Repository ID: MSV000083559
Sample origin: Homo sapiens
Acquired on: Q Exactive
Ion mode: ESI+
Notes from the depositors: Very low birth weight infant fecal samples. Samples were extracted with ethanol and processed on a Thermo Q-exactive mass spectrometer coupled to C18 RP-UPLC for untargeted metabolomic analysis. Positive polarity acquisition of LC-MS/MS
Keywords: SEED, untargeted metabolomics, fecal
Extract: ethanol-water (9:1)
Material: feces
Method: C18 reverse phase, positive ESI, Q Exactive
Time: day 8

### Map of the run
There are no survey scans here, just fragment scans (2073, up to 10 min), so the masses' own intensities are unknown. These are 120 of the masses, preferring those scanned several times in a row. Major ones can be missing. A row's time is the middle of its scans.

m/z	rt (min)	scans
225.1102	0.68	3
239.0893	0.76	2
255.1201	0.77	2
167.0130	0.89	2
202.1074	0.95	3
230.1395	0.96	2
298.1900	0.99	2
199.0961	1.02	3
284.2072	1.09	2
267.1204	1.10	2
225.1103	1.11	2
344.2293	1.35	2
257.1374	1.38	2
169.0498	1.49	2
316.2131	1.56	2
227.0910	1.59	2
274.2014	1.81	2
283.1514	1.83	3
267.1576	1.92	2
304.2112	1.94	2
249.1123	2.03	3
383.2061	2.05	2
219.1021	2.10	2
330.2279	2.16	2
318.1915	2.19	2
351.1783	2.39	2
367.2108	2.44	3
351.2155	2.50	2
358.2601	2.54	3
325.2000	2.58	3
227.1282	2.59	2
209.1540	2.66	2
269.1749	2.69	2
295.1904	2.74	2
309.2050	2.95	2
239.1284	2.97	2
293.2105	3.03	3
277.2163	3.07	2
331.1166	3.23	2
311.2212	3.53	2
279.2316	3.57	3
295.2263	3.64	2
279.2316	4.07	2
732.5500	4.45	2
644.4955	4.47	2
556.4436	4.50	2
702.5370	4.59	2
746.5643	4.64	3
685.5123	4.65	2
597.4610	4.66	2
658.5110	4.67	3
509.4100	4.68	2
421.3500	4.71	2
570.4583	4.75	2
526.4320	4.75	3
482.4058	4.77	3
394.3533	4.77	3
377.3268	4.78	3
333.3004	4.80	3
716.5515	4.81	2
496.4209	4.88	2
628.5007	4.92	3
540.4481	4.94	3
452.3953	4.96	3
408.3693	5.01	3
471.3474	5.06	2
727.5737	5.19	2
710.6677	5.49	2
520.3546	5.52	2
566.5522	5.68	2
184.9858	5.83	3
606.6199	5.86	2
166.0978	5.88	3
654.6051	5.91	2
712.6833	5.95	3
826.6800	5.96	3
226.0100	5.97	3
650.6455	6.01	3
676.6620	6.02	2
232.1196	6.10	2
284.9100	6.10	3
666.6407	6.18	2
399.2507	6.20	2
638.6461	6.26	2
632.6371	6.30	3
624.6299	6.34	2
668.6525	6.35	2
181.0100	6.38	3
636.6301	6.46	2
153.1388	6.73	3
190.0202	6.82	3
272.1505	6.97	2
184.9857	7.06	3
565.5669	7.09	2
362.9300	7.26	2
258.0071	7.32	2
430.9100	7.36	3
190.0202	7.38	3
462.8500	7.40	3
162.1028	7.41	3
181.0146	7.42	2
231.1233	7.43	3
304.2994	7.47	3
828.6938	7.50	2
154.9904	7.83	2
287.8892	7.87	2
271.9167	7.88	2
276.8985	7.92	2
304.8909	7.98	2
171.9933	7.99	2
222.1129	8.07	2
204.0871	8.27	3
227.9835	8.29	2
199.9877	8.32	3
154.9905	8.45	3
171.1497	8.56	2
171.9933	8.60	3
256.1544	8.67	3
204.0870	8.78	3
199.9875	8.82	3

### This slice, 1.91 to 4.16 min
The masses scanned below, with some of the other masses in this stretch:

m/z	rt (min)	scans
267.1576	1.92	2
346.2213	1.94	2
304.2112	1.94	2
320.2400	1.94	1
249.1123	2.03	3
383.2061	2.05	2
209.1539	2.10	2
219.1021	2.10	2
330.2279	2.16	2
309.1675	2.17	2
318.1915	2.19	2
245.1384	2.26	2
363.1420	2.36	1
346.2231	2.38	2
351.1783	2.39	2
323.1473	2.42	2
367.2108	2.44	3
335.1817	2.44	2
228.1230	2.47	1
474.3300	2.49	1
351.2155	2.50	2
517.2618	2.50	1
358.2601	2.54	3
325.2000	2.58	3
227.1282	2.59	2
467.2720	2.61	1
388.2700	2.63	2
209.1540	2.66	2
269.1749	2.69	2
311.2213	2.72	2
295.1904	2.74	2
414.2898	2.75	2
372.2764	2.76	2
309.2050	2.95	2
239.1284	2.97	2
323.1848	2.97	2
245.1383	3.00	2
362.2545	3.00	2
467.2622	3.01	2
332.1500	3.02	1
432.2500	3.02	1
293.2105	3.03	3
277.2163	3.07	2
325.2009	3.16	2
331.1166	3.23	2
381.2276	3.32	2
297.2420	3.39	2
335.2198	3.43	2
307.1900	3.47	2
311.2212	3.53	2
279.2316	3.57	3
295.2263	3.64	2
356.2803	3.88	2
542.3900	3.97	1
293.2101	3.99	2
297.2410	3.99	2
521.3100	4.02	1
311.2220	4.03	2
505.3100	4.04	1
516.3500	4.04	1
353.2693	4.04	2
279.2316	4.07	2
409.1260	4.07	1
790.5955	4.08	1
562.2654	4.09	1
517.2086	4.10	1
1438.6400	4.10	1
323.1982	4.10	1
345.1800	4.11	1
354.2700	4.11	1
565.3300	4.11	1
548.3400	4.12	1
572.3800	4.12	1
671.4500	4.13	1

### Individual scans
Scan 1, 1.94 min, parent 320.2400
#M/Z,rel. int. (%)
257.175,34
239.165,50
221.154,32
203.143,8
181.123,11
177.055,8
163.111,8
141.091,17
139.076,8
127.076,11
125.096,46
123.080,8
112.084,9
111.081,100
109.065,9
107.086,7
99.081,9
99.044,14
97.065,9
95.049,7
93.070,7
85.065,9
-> Small ions: 107.086 C8H11+, 93.070 C7H9+. No confident formula. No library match.

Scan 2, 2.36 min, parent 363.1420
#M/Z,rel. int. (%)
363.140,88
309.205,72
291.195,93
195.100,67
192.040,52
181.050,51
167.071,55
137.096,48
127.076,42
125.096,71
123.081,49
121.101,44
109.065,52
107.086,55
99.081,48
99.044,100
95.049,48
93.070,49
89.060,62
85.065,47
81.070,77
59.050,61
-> Assigned ions: 195.100 C9H16NaO3+, 125.096 C8H13O+, 99.044 C5H7O2+, 81.070 C6H9+. Ion formula probably C17H24NaO7+. (p = 0.57)

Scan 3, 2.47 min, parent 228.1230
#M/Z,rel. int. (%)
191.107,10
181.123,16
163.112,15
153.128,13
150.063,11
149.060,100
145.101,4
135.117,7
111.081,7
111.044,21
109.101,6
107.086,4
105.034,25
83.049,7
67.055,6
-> Assigned product ions: 153.128 C10H17O+, 149.060 C9H9O2+, 135.117 C10H15+, 111.044 C6H7O2+, 105.034 C7H5O+, 83.049 C5H7O+. Ion C11H18NO4+, likely [M+NH4]+ of C11H14O4; structure open. (p = 0.99).
Structure candidates for C11H14O4 [M+NH4]+, most likely first: 2-(2-Hydroxyethoxy)ethyl benzoate, O=C(OCCOCCO)c1ccccc1, p=0.44; other, p=0.56

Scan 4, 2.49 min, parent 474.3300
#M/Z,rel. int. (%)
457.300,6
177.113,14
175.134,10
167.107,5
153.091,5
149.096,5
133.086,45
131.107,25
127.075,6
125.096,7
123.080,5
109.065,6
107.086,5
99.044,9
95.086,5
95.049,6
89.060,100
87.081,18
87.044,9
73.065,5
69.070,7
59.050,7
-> Fragments: 177.113 C8H17O4+, 175.134 C9H19O3+, 133.086 C6H13O3+, 131.107 C7H15O2+, 89.060 C4H9O2+, 87.081 C5H11O+. Ion C21H48NO10+, likely [M+NH4]+ of C21H44O10; structure open. (p = 0.94).
Structure candidates for C21H44O10 [M+NH4]+, most likely first: CCCOCCOCCOCCOCCOCCOCCOCCOCCOCCO, p=0.44; CC(C)OCCOCCOCCOCCOCCOCCOCCOCCOCCO, p=0.14; CC(C)C(O)COCCOCCOCCOCCOCCOCCOCCOCCO, p=0.04; other, p=0.38

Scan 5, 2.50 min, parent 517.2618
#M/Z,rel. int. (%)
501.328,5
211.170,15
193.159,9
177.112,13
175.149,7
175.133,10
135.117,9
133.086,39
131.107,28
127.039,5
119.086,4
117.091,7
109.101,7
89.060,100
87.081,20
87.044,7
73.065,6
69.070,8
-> Small ions: 135.117 C10H15+, 109.101 C8H13+, 89.060 C4H9O2+, 87.044 C4H7O2+, 69.070 C5H9+. Commonly read as 89.060 (polyethylene glycol unit), though other structures fit. Ranked ion formulas (unconfirmed): C25H41O11+, score 0.12. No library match.

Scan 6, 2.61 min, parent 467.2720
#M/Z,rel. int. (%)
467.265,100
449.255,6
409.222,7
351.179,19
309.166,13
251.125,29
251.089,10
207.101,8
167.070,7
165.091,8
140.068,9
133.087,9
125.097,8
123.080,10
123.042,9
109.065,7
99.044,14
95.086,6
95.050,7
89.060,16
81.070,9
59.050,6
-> Small ions: 133.087 C6H13O3+, 125.097 C8H13O+, 109.065 C7H9O+, 89.060 C4H9O2+, 81.070 C6H9+. Commonly read as 133.087 (polyethylene glycol unit), 89.060 (polyethylene glycol unit), though other structures fit. No confident formula. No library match.

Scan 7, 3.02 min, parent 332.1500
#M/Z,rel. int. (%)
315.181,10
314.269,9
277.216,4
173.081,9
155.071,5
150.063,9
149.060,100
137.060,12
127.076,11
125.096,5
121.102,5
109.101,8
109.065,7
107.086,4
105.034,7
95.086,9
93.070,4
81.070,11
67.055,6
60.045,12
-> Assigned product ions: 149.060 C9H9O2+, 137.060 C8H9O2+. Ion C18H22NO5+, likely [M+NH4]+ of C18H18O5; structure open. (p = 0.92).
Structure candidates for C18H18O5 [M+NH4]+, most likely first: Diethylene glycol dibenzoate, O=C(OCCOCCOC(=O)c1ccccc1)c1ccccc1, p=0.35; other, p=0.65

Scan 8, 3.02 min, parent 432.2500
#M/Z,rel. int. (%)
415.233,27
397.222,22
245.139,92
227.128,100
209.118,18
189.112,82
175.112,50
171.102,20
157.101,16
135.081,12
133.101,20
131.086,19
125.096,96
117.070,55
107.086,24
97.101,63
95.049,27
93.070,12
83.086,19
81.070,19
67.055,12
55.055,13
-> Small ions: 133.101 C10H13+, 131.086 C10H11+, 117.070 C9H9+, 107.086 C8H11+, 97.101 C7H13+. Ranked ion formulas (unconfirmed): C23H34N3O5+, score 0.14; C21H39NO6P+, score 0.13. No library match.

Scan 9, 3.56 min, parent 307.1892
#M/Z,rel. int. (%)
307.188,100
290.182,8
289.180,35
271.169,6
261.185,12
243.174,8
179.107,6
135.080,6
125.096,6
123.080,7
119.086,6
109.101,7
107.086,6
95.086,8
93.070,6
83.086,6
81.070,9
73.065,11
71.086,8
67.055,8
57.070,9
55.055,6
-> Fragment formulas: 289.180 C18H25O3+, 261.185 C17H25O2+. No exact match. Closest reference: FA 18:2;O3 ([M+H-2H2O]+ 293.2111), shifted by +13.9793 (+O -H2). Ion formula C18H27O4+. The formula is firmer than the structure.

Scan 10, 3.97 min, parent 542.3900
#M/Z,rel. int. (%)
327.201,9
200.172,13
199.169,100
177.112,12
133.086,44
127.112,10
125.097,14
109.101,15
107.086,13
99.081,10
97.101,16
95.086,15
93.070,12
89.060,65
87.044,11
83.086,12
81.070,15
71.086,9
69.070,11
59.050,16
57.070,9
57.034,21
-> Ion formula probably C26H56NO10+. This spectrum alone may not be enough to confirm it. (p = 0.65)

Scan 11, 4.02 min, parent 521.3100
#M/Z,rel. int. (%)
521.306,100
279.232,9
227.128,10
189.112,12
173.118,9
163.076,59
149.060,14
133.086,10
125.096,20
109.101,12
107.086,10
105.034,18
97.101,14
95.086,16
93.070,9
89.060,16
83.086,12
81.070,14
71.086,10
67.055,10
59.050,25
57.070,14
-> Small ions: 97.101 C7H13+, 95.086 C7H11+, 89.060 C4H9O2+, 81.070 C6H9+, 59.050 C3H7O+. Commonly read as 89.060 (polyethylene glycol unit), though other structures fit. Ranked ion formulas (unconfirmed): C29H45O8+, score 0.46. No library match.

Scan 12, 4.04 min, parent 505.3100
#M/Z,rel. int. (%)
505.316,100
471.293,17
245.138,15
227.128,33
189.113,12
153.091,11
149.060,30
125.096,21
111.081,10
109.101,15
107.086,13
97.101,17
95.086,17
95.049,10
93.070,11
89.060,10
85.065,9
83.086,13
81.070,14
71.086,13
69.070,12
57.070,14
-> Small ions: 109.101 C8H13+, 97.101 C7H13+, 95.086 C7H11+, 81.070 C6H9+, 57.070 C4H9+. No confident formula. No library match.

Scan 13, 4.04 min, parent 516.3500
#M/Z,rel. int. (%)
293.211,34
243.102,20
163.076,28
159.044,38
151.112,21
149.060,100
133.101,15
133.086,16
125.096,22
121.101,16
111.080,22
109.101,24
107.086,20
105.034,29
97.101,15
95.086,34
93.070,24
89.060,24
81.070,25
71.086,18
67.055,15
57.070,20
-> Small ions: 109.101 C8H13+, 95.086 C7H11+, 93.070 C7H9+, 89.060 C4H9O2+, 81.070 C6H9+. Commonly read as 89.060 (polyethylene glycol unit), though other structures fit. No confident formula. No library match.

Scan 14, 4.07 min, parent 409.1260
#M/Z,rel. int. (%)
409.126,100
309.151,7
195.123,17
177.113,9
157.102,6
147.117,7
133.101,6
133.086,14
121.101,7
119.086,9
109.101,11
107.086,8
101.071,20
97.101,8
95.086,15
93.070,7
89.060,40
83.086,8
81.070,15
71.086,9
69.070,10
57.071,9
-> Fragments: 95.086 C7H11+, 89.060 C4H9O2+, 81.070 C6H9+. Ion C21H22NaO7+, likely [M+Na]+ of C21H22O7; structure open. (p = 0.75)

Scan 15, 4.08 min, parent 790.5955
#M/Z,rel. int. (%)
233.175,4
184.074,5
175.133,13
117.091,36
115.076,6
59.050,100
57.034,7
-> Fragment formulas: 117.091 C6H13O2+, 59.050 C3H7O+. Likely CC(O)COC(C)COC(C)COC(C)COC(C)COC(C)COC(C)COC(C)COC(C)COC(C)COC(C)COC(C)COC(C)CO (C39H80O14, [M+NH4]+). (p = 0.77).
Structure candidates for C39H80O14 [M+NH4]+, most likely first: CC(O)COC(C)COC(C)COC(C)COC(C)COC(C)COC(C)COC(C)COC(C)COC(C)COC(C)COC(C)COC(C)CO, p=0.77; other, p=0.23

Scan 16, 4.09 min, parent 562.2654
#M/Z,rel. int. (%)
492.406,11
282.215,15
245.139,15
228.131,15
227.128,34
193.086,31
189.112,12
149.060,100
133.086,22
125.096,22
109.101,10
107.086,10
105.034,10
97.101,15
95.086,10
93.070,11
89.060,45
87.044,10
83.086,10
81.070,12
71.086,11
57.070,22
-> Fragment formulas: 227.128 C12H19O4+, 193.086 C11H13O3+, 149.060 C9H9O2+, 133.086 C6H13O3+, 89.060 C4H9O2+, 57.070 C4H9+. Ion formula probably C29H40NO10+. (p = 0.57)

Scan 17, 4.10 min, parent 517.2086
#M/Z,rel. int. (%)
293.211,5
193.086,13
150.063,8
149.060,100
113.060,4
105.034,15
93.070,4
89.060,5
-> Fragments: 193.086 C11H13O3+, 149.060 C9H9O2+, 105.034 C7H5O+. Ion formula probably C27H33O10+. (p = 0.64).
Structure candidates for C27H32O10 [M+H]+, most likely first: O=C(CCCC(=O)OCCOCCOC(=O)c1ccccc1)OCCOCCOC(=O)c1ccccc1 (in silico), p=0.11; other, p=0.89

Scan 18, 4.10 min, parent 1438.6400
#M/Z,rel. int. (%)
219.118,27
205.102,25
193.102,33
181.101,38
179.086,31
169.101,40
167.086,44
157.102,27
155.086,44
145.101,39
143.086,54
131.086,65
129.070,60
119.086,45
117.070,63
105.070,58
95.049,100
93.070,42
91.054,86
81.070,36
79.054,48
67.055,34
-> Small ions: 131.086 C10H11+, 129.070 C10H9+, 117.070 C9H9+, 105.070 C8H9+, 91.054 C7H7+. Commonly read as 91.054 (benzyl or tropylium), though other structures fit. No confident formula. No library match.

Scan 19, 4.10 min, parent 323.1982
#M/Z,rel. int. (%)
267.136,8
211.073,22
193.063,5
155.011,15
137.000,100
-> Assigned product ions: 267.136 C11H24O5P+, 211.073 C7H16O5P+, 193.063 C7H14O4P+, 155.011 C3H8O5P+, 137.000 C3H6O4P+. Likely butyl 3-dibutoxyphosphorylpropanoate, CCCCOC(=O)CCP(=O)(OCCCC)OCCCC (C15H31O5P, [M+H]+). (p = 0.73).
Structure candidates for C15H31O5P [M+H]+, most likely first: butyl 3-dibutoxyphosphorylpropanoate, CCCCOC(=O)CCP(=O)(OCCCC)OCCCC, p=0.73; other, p=0.27

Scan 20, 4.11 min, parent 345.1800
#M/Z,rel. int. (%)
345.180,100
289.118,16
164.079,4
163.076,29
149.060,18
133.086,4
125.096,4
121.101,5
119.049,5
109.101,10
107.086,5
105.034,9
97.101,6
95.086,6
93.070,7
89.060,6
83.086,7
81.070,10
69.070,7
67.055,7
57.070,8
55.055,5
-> Appears at about the same time as scan 19, and together they fit one molecule, C15H31O5P, as [M+H]+ there and [M+Na]+ here. Mass differences fit C4H8 to 289.118. Tentatively butyl 3-dibutoxyphosphorylpropanoate, CCCCOC(=O)CCP(=O)(OCCCC)OCCCC (C15H31O5P, [M+Na]+). (p = 0.68) Class: Organic phosphonic acids and derivatives. This ion alone may not settle the call.

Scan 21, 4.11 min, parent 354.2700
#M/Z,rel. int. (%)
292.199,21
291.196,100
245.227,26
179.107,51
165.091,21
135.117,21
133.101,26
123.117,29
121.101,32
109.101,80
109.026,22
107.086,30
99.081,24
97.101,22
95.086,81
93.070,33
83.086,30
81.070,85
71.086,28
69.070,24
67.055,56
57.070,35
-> Ion formula probably C21H37O4+. The selected precursor is its M+1 isotope peak. (p = 0.86)

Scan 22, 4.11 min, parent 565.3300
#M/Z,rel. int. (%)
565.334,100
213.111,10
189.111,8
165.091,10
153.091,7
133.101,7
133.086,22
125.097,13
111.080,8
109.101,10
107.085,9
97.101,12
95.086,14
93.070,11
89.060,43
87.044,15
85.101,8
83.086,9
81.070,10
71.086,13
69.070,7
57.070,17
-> Small ions: 95.086 C7H11+, 89.060 C4H9O2+, 87.044 C4H7O2+, 71.086 C5H11+, 57.070 C4H9+. Commonly read as 89.060 (polyethylene glycol unit), though other structures fit. Ranked ion formulas (unconfirmed): C31H50O7P+, score 0.45. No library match.

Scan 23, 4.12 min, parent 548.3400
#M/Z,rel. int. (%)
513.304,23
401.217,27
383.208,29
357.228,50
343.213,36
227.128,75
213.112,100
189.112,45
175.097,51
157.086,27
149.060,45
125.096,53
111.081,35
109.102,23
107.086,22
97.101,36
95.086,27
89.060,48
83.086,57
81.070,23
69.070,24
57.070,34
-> Mass differences fit H2O + NH3 to 513.304. Peaks explained: 227.128 C12H19O4+, 213.112 C11H17O4+, 83.086 C6H11+. Tentatively CCCCCCCC(=O)OCC(COC(=O)CCC(=O)OC(C)CC(=O)O)OC(=O)CCCCCCC or a related isomer (C27H46O10, [M+NH4]+). (p = 0.51)

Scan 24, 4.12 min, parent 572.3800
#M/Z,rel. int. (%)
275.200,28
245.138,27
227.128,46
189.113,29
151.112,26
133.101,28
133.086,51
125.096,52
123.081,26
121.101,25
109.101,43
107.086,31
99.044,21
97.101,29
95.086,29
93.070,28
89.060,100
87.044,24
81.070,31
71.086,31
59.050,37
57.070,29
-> Ion formula probably C30H54NO9+. This ion alone may not settle the call. (p = 0.62)

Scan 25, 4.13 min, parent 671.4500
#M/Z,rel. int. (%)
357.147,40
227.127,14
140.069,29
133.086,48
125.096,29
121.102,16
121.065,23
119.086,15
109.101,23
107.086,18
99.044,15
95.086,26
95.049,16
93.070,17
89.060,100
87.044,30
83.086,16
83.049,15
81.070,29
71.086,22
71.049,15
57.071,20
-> Small ions: 109.101 C8H13+, 95.086 C7H11+, 89.060 C4H9O2+, 87.044 C4H7O2+, 81.070 C6H9+. Commonly read as 89.060 (polyethylene glycol unit), though other structures fit. Ranked ion formulas (unconfirmed): C40H63O8+, score 0.19; C38H64NaO8+, score 0.17. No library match.

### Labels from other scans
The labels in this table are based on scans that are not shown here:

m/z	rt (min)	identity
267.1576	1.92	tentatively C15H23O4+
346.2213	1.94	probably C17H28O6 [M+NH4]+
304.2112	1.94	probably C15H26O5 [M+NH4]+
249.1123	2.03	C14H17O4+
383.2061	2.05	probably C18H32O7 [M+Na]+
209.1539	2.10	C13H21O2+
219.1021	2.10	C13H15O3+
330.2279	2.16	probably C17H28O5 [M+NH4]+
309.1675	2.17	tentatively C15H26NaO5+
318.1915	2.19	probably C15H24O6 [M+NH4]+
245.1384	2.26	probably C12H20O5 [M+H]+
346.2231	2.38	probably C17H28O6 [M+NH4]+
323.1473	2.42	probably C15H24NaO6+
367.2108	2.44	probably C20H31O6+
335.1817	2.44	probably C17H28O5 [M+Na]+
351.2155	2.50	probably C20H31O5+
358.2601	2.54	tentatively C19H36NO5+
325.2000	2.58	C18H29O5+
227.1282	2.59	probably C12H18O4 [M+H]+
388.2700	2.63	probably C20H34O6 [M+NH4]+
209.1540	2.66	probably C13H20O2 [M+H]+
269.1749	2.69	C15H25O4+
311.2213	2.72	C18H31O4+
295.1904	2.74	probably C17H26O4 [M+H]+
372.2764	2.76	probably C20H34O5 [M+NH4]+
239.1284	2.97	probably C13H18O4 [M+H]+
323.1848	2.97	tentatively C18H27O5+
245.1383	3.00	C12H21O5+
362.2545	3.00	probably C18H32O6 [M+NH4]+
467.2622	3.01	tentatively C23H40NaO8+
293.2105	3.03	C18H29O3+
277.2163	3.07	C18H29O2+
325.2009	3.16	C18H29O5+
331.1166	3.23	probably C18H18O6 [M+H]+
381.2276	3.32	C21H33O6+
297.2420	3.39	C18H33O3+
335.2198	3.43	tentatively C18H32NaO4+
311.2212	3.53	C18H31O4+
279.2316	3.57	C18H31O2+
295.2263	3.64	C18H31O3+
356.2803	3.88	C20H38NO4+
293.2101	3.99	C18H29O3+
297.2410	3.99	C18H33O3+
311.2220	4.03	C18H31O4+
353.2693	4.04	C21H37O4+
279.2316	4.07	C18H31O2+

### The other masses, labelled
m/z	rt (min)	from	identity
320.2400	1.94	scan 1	unlabelled
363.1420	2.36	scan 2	tentatively C17H24NaO7+
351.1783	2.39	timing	probably [M+Na]+ of the molecule that gives 346.2231 (C17H28O6)
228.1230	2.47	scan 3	probably C11H14O4 [M+NH4]+
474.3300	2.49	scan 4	probably C21H44O10 [M+NH4]+
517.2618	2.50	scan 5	unlabelled
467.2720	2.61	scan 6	unlabelled
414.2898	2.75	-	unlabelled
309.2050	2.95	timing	probably [M+H-2H2O]+ of the molecule that gives 362.2545 (C18H32O6)
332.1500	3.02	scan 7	probably C18H18O5 [M+NH4]+
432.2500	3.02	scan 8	unlabelled
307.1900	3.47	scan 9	C18H27O4+
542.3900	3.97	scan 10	tentatively C26H56NO10+
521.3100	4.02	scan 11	unlabelled
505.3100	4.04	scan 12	unlabelled
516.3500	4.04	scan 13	unlabelled
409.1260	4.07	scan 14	probably C21H22O7 [M+Na]+
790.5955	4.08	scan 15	likely CC(O)COC(C)COC(C)COC(C)COC(C)COC(C)COC(C)COC(C)COC(C)COC(C)COC(C)COC(C)COC(C)CO, C39H80O14 [M+NH4]+, usually a lab contaminant
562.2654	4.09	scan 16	tentatively C29H40NO10+
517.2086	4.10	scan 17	tentatively C27H33O10+
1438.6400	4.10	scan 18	unlabelled
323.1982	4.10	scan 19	likely butyl 3-dibutoxyphosphorylpropanoate, C15H31O5P [M+H]+, usually a lab contaminant
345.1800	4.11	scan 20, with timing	probably [M+Na]+ of the molecule that gives 323.1982 (likely butyl 3-dibutoxyphosphorylpropanoate), usually a lab contaminant
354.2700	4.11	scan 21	perhaps an isotope peak of C21H37O4+
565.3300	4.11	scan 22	unlabelled
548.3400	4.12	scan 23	tentatively CCCCCCCC(=O)OCC(COC(=O)CCC(=O)OC(C)CC(=O)O)OC(=O)CCCCCCC or an isomer, C27H46O10 [M+NH4]+
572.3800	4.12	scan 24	tentatively C30H54NO9+
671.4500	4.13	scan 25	unlabelled

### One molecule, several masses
- At 2.38 min, 2 masses probably come from one molecule, C17H28O6: 346.2231 [M+NH4]+ and 351.1783 [M+Na]+.
- At 3.00 min, 2 masses probably come from one molecule, C18H32O6: 362.2545 [M+NH4]+ and 309.2050 [M+H-2H2O]+.
- At 4.10 min, 2 masses probably come from one molecule, likely butyl 3-dibutoxyphosphorylpropanoate (C15H31O5P), usually a lab contaminant: 323.1982 [M+H]+ and 345.1800 [M+Na]+.